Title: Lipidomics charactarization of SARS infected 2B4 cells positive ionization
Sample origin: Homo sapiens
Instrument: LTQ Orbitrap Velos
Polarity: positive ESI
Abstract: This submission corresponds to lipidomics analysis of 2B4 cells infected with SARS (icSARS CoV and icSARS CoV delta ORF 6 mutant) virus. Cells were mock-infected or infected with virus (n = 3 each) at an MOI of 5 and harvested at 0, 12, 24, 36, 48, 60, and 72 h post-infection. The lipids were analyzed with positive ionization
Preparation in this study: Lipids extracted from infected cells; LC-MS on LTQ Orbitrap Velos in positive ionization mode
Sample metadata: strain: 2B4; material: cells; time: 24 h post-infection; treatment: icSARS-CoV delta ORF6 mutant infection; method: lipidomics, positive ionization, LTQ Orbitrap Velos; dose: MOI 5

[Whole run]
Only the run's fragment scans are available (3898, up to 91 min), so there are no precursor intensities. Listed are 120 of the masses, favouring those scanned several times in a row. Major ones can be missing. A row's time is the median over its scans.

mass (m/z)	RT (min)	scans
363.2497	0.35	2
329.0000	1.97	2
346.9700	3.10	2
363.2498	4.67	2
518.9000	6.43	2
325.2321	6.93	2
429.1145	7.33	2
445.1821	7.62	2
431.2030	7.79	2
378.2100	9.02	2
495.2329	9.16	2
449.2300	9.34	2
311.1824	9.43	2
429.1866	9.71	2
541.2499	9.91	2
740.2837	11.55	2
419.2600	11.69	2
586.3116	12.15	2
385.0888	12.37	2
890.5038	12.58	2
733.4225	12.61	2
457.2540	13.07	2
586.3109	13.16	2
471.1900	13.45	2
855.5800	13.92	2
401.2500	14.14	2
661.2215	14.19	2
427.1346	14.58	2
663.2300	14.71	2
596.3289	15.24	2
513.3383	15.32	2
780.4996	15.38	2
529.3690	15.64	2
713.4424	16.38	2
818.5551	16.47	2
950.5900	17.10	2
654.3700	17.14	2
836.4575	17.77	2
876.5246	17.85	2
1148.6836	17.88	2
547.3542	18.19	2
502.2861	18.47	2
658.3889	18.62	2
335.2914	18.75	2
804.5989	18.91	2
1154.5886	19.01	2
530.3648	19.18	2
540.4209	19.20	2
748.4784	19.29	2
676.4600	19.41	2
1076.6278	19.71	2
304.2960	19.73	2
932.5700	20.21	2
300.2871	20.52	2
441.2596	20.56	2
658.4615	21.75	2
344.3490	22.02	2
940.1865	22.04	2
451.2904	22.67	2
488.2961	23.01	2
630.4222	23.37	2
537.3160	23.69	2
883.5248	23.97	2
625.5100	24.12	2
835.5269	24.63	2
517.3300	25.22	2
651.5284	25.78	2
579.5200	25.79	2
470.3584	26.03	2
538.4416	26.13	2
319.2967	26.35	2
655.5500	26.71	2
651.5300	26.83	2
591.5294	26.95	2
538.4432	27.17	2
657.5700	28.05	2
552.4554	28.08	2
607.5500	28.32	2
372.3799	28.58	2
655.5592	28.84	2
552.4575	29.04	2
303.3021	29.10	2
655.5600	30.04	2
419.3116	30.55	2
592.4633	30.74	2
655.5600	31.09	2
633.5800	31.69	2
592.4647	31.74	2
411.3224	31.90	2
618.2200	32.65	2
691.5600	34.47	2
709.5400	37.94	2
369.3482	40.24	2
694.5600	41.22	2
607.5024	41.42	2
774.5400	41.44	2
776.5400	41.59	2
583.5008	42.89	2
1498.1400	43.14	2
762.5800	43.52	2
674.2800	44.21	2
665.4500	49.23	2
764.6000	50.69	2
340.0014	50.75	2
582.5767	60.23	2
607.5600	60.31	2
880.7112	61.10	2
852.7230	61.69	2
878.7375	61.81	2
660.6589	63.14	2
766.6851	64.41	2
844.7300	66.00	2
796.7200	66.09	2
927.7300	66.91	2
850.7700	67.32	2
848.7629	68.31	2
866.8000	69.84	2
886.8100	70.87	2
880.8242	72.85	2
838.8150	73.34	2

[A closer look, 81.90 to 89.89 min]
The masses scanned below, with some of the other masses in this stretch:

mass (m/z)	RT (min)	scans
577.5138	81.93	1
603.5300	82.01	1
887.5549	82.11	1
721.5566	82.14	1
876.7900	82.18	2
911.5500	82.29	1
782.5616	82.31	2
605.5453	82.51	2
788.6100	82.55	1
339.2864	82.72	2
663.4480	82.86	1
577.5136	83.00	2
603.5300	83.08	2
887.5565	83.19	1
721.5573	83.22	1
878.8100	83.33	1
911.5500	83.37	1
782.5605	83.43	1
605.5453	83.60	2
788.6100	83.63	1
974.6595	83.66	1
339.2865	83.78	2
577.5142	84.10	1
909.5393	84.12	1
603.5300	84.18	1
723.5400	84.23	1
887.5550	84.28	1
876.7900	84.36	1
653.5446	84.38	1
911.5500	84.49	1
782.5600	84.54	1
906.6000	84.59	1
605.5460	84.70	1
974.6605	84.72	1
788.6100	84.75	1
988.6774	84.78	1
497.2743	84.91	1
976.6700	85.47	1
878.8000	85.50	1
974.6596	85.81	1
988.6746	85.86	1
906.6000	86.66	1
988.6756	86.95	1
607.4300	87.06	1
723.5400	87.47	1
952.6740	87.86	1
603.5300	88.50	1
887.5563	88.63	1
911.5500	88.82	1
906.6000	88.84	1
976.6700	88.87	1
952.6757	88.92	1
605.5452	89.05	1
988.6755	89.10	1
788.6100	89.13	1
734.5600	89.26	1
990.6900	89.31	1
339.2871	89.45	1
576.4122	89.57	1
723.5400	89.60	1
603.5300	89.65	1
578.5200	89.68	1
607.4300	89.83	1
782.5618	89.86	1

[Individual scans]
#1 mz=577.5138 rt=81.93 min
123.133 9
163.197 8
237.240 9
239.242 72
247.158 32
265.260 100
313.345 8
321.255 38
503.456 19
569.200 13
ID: Tentative composition C37H69O4+.

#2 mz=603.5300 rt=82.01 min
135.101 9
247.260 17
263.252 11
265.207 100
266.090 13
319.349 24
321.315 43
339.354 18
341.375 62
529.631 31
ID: Composition C39H71O4+; not identified further. A better scan would help confirm this.

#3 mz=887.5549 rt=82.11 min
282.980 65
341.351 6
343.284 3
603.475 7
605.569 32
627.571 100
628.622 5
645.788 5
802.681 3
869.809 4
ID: Tentative composition C47H84O13P+. A better scan would help confirm this.

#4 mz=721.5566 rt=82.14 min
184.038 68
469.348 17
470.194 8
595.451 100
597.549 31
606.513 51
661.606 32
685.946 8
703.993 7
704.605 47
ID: Tentative composition C42H78N2O5P+. A better scan would help confirm this.

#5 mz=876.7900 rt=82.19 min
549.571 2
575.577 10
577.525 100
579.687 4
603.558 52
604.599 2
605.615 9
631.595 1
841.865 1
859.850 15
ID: Composition C55H106NO6+; not identified further. A better scan would help confirm this.

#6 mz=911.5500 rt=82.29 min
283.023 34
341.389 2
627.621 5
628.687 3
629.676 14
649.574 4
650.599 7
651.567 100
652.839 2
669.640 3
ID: Tentatively the lipid PI 38:3 (C47H85O13P, [M+Na]+). A better scan would help confirm this. (p = 0.58).
Peak formulas, by exact mass: 651.567 C44H75O3+

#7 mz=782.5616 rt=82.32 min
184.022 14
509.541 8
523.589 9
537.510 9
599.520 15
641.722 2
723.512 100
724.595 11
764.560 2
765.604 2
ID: Tentative composition C44H81NO8P+. (p = 0.89).
Peak formulas, by exact mass: 184.022 C7H6NO5+ | 723.512 C41H74NO7P+•

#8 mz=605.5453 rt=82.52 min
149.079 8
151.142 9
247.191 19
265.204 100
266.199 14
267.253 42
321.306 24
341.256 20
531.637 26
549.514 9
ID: Tentative composition C39H73O4+.

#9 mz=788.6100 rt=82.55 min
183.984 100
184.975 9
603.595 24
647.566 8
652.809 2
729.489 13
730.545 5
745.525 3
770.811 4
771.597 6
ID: Tentative composition C44H87NO8P+. A better scan would help confirm this. Much of the strong signal is not assigned to this ion.

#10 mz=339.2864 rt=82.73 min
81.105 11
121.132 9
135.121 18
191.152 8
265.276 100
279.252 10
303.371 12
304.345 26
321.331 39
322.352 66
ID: Composition C21H39O3+; not identified further. A better scan would help confirm this. Much of the strong signal is not assigned to this ion.

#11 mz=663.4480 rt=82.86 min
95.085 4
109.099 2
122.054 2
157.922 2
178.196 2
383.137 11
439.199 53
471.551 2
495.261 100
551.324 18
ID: Likely Tris(2,4-di-tert-butylphenyl)phosphate, CC(C)(C)c1ccc(OP(=O)(Oc2ccc(C(C)(C)C)cc2C(C)(C)C)Oc2ccc(C(C)(C)C)cc2C(C)(C)C)c(C(C)(C)C)c1 or a close isomer (C42H63O4P, [M+H]+). (p = 0.82). Class: Organic phosphoric acids and derivatives.
Possible structures for C42H63O4P [M+H]+ (probability): 43% Tris(2,4-di-tert-butylphenyl)phosphate, CC(C)(C)c1ccc(OP(=O)(Oc2ccc(C(C)(C)C)cc2C(C)(C)C)Oc2ccc(C(C)(C)C)cc2C(C)(C)C)c(C(C)(C)C)c1 | 3% tris(3,5-ditert-butylphenyl) phosphate, CC(C)(C)c1cc(OP(=O)(Oc2cc(C(C)(C)C)cc(C(C)(C)C)c2)Oc2cc(C(C)(C)C)cc(C(C)(C)C)c2)cc(C(C)(C)C)c1 | 54% something else
Peak formulas, by exact mass: 383.137 C22H24O4P+ | 439.199 C26H32O4P+ | 495.261 C30H40O4P+ | 551.324 C34H48O4P+

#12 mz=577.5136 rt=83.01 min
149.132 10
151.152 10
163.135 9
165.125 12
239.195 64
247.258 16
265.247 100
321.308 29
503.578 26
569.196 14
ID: Tentative composition C37H69O4+.

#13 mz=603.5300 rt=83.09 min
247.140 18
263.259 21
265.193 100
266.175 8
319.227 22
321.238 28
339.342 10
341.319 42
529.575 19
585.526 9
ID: Tentative composition C39H71O4+. A better scan would help confirm this.

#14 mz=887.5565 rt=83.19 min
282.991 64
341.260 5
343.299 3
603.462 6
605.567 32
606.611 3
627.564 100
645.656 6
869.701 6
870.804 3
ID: Tentative composition C47H84O13P+. A better scan would help confirm this.

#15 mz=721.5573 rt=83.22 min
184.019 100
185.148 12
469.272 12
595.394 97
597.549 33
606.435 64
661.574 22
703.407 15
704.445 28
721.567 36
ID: Tentative composition C42H78N2O5P+. A better scan would help confirm this.

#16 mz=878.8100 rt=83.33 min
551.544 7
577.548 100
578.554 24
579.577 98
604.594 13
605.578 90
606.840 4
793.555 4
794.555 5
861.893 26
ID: Composition C55H108NO6+; not identified further. A better scan would help confirm this.

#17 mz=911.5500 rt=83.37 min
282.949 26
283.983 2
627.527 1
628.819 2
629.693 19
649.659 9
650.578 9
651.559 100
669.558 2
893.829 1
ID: Tentatively the lipid PI 38:3 (C47H85O13P, [M+Na]+). A better scan would help confirm this. (p = 0.57)

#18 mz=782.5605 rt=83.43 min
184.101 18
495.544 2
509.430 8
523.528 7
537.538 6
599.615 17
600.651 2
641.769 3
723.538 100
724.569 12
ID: Tentative composition C44H81NO8P+. A better scan would help confirm this.

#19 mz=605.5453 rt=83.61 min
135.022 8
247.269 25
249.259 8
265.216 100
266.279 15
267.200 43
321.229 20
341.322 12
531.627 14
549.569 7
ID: Tentative composition C39H73O4+.

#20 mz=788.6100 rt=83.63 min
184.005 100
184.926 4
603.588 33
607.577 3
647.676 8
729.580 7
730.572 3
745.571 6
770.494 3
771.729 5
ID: Tentative composition C44H87NO8P+. A better scan would help confirm this. (p = 0.69).
Peak formulas, by exact mass: 745.571 C42H82O8P+ loss of C2H5N

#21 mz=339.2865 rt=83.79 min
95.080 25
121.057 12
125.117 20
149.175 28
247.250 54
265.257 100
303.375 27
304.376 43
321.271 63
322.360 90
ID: Composition C21H39O3+; not identified further. A better scan would help confirm this. Much of the strong signal is not assigned to this ion.

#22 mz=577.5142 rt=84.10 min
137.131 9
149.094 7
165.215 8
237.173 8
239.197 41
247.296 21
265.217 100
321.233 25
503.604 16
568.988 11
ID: Tentative composition C37H69O4+. A better scan would help confirm this.

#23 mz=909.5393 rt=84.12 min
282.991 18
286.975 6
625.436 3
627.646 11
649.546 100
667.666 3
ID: Tentative composition C49H82O13P+. A better scan would help confirm this.

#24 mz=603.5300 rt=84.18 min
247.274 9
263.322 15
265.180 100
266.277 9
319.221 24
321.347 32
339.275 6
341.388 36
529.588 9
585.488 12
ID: Tentative composition C39H71O4+. A better scan would help confirm this.

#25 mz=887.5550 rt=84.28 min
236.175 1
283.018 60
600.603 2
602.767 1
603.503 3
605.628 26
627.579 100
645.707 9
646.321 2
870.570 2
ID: Tentatively the lipid PI 38:4 (C47H83O13P, [M+H]+). A better scan would help confirm this. (p = 0.69).
Peak formulas, by exact mass: 283.018 C8H12O9P+

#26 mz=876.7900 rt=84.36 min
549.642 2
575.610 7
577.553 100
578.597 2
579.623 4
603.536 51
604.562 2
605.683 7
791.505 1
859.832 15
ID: Tentative composition C55H106NO6+. A better scan would help confirm this.

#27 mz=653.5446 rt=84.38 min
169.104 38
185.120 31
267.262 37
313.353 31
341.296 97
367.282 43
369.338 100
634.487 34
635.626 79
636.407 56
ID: Formula: undetermined. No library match.

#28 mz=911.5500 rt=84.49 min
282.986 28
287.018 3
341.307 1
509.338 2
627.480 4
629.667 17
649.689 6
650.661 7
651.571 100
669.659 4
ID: Tentative composition C47H85NaO13P+. A better scan would help confirm this.

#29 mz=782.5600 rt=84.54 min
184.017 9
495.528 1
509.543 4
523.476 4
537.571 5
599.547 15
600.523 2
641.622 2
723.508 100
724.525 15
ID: Tentative composition C42H82NNaO8P+. A better scan would help confirm this. Much of the strong signal is not assigned to this ion.

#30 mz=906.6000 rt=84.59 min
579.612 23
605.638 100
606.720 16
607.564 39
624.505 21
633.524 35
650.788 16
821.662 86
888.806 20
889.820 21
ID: Tentative composition C47H89NO13P+. Another ion of the same compound would help confirm this.

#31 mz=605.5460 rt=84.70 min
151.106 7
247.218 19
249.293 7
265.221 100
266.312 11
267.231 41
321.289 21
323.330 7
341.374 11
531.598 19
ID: Composition C39H73O4+; not identified further. A better scan would help confirm this.

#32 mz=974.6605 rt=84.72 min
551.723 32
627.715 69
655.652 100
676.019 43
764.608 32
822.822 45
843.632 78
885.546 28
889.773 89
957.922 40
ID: Tentative composition C52H97NO13P+.

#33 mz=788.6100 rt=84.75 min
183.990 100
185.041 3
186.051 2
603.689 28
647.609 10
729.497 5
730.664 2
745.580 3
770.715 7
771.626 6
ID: Tentative composition C44H87NO8P+. A better scan would help confirm this. (p = 0.79).
Peak formulas, by exact mass: 183.990 C7H5O4P+•

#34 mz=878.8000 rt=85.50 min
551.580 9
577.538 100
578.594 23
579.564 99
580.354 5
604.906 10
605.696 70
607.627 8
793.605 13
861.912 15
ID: Tentative composition C55H106NO6+. The selected precursor is its M+2 isotope peak.

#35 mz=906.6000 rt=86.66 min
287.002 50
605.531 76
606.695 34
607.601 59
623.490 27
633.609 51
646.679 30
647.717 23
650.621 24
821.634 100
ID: Tentative composition C47H89NO13P+. Another ion of the same compound would help confirm this.

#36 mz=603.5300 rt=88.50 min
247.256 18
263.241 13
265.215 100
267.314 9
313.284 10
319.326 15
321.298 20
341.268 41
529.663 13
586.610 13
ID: Tentative composition C39H71O4+.

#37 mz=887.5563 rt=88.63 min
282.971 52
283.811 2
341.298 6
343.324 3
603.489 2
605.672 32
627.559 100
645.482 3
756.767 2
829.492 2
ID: Tentative composition C47H84O13P+. Another ion of the same compound would help confirm this. (p = 0.66)

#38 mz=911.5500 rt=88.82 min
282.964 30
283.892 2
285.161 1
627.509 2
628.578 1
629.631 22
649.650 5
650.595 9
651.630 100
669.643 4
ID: Tentative composition C47H85NaO13P+. A better scan would help confirm this.

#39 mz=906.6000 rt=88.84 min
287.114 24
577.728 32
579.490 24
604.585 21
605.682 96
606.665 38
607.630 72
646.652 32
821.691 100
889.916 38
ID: Tentative composition C47H89NO13P+. Another ion of the same compound would help confirm this.

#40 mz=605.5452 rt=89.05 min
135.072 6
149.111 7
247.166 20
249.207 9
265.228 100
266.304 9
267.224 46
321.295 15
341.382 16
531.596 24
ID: Tentative composition C39H73O4+. A better scan would help confirm this.

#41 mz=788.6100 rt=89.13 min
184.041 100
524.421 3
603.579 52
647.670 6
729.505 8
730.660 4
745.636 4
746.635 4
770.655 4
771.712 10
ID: Tentative composition C44H87NO8P+. A better scan would help confirm this.

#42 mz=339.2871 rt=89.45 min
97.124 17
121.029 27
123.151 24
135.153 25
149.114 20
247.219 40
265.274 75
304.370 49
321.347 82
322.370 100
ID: Tentative composition C21H39O3+. A better scan would help confirm this. Much of the strong signal is not assigned to this ion.

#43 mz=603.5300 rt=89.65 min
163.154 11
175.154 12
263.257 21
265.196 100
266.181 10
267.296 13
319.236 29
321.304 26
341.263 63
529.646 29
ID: Composition C39H71O4+; not identified further. A better scan would help confirm this.

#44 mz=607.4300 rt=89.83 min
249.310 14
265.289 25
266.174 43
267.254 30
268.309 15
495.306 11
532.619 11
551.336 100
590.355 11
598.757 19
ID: Formula: undetermined. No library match.

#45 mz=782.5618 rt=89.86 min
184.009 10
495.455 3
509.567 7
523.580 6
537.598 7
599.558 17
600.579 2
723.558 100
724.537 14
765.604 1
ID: Tentative composition C44H81NO8P+. A better scan would help confirm this.

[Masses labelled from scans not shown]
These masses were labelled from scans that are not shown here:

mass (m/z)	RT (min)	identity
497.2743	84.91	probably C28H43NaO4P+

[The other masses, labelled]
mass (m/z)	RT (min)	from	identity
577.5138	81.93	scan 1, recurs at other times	tentatively C37H69O4+ (perhaps background, or a peak's tail)
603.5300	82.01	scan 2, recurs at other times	probably C39H71O4+ (perhaps background, or a peak's tail)
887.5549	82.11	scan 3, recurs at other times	tentatively C47H84O13P+ (perhaps background, or a peak's tail)
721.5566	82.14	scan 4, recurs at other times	tentatively C42H78N2O5P+ (perhaps background, or a peak's tail)
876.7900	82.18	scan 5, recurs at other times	probably C55H106NO6+ (perhaps background, or a peak's tail)
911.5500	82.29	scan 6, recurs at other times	tentatively PI 38:3, C47H85O13P [M+Na]+ (perhaps background, or a peak's tail)
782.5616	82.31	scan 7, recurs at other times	tentatively C44H81NO8P+ (perhaps background, or a peak's tail)
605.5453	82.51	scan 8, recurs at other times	tentatively C39H73O4+ (perhaps background, or a peak's tail)
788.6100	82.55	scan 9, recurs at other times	tentatively C44H87NO8P+ (the spectrum may be mixed) (perhaps background, or a peak's tail)
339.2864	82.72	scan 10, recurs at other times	probably C21H39O3+ (the spectrum may be mixed) (perhaps background, or a peak's tail)
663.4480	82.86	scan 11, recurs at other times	likely Tris(2,4-di-tert-butylphenyl)phosphate or an isomer, C42H63O4P [M+H]+, usually a lab contaminant (perhaps background, or a peak's tail)
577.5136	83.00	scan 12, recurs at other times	tentatively C37H69O4+ (perhaps background, or a peak's tail)
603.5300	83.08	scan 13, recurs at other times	tentatively C39H71O4+ (perhaps background, or a peak's tail)
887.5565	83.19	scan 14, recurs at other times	tentatively C47H84O13P+ (perhaps background, or a peak's tail)
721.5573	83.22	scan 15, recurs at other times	tentatively C42H78N2O5P+ (perhaps background, or a peak's tail)
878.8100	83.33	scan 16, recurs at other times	probably C55H108NO6+ (perhaps background, or a peak's tail)
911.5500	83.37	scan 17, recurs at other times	tentatively PI 38:3, C47H85O13P [M+Na]+ (perhaps background, or a peak's tail)
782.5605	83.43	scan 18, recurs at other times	tentatively C44H81NO8P+ (perhaps background, or a peak's tail)
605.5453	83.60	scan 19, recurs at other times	tentatively C39H73O4+ (perhaps background, or a peak's tail)
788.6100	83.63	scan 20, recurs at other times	tentatively C44H87NO8P+ (perhaps background, or a peak's tail)
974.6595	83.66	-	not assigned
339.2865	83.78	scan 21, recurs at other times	probably C21H39O3+ (the spectrum may be mixed) (perhaps background, or a peak's tail)
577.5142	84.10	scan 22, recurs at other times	tentatively C37H69O4+ (perhaps background, or a peak's tail)
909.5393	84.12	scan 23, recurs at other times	tentatively C49H82O13P+ (perhaps background, or a peak's tail)
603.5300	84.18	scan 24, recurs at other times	tentatively C39H71O4+ (perhaps background, or a peak's tail)
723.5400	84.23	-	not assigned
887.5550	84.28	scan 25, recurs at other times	tentatively PI 38:4, C47H83O13P [M+H]+ (perhaps background, or a peak's tail)
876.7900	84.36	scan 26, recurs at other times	tentatively C55H106NO6+ (perhaps background, or a peak's tail)
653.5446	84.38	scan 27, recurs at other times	not assigned (perhaps background, or a peak's tail)
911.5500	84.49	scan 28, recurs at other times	tentatively C47H85NaO13P+ (perhaps background, or a peak's tail)
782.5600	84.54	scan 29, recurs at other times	tentatively C42H82NNaO8P+ (the spectrum may be mixed) (perhaps background, or a peak's tail)
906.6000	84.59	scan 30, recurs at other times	tentatively C47H89NO13P+ (perhaps background, or a peak's tail)
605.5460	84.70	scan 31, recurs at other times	probably C39H73O4+ (perhaps background, or a peak's tail)
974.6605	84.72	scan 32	tentatively C52H97NO13P+
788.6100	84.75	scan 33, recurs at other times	tentatively C44H87NO8P+ (perhaps background, or a peak's tail)
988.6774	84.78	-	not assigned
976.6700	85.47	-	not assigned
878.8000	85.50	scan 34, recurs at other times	perhaps an isotope peak of C55H106NO6+ (perhaps background, or a peak's tail)
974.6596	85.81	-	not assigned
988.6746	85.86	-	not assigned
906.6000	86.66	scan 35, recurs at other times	tentatively C47H89NO13P+ (perhaps background, or a peak's tail)
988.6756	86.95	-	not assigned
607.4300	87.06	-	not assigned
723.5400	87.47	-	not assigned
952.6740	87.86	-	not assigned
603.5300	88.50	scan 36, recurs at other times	tentatively C39H71O4+ (perhaps background, or a peak's tail)
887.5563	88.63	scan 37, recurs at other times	tentatively C47H84O13P+ (perhaps background, or a peak's tail)
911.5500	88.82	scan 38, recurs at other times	tentatively C47H85NaO13P+ (perhaps background, or a peak's tail)
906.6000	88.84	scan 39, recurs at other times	tentatively C47H89NO13P+ (perhaps background, or a peak's tail)
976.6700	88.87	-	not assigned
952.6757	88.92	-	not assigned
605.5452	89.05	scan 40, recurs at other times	tentatively C39H73O4+ (perhaps background, or a peak's tail)
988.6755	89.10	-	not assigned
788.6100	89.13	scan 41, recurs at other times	tentatively C44H87NO8P+ (perhaps background, or a peak's tail)
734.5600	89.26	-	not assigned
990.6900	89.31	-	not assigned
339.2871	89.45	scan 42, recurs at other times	tentatively C21H39O3+ (the spectrum may be mixed) (perhaps background, or a peak's tail)
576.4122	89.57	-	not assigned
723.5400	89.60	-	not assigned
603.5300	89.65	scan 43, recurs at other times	probably C39H71O4+ (perhaps background, or a peak's tail)
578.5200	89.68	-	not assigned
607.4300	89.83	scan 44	not assigned
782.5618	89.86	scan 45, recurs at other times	tentatively C44H81NO8P+ (perhaps background, or a peak's tail)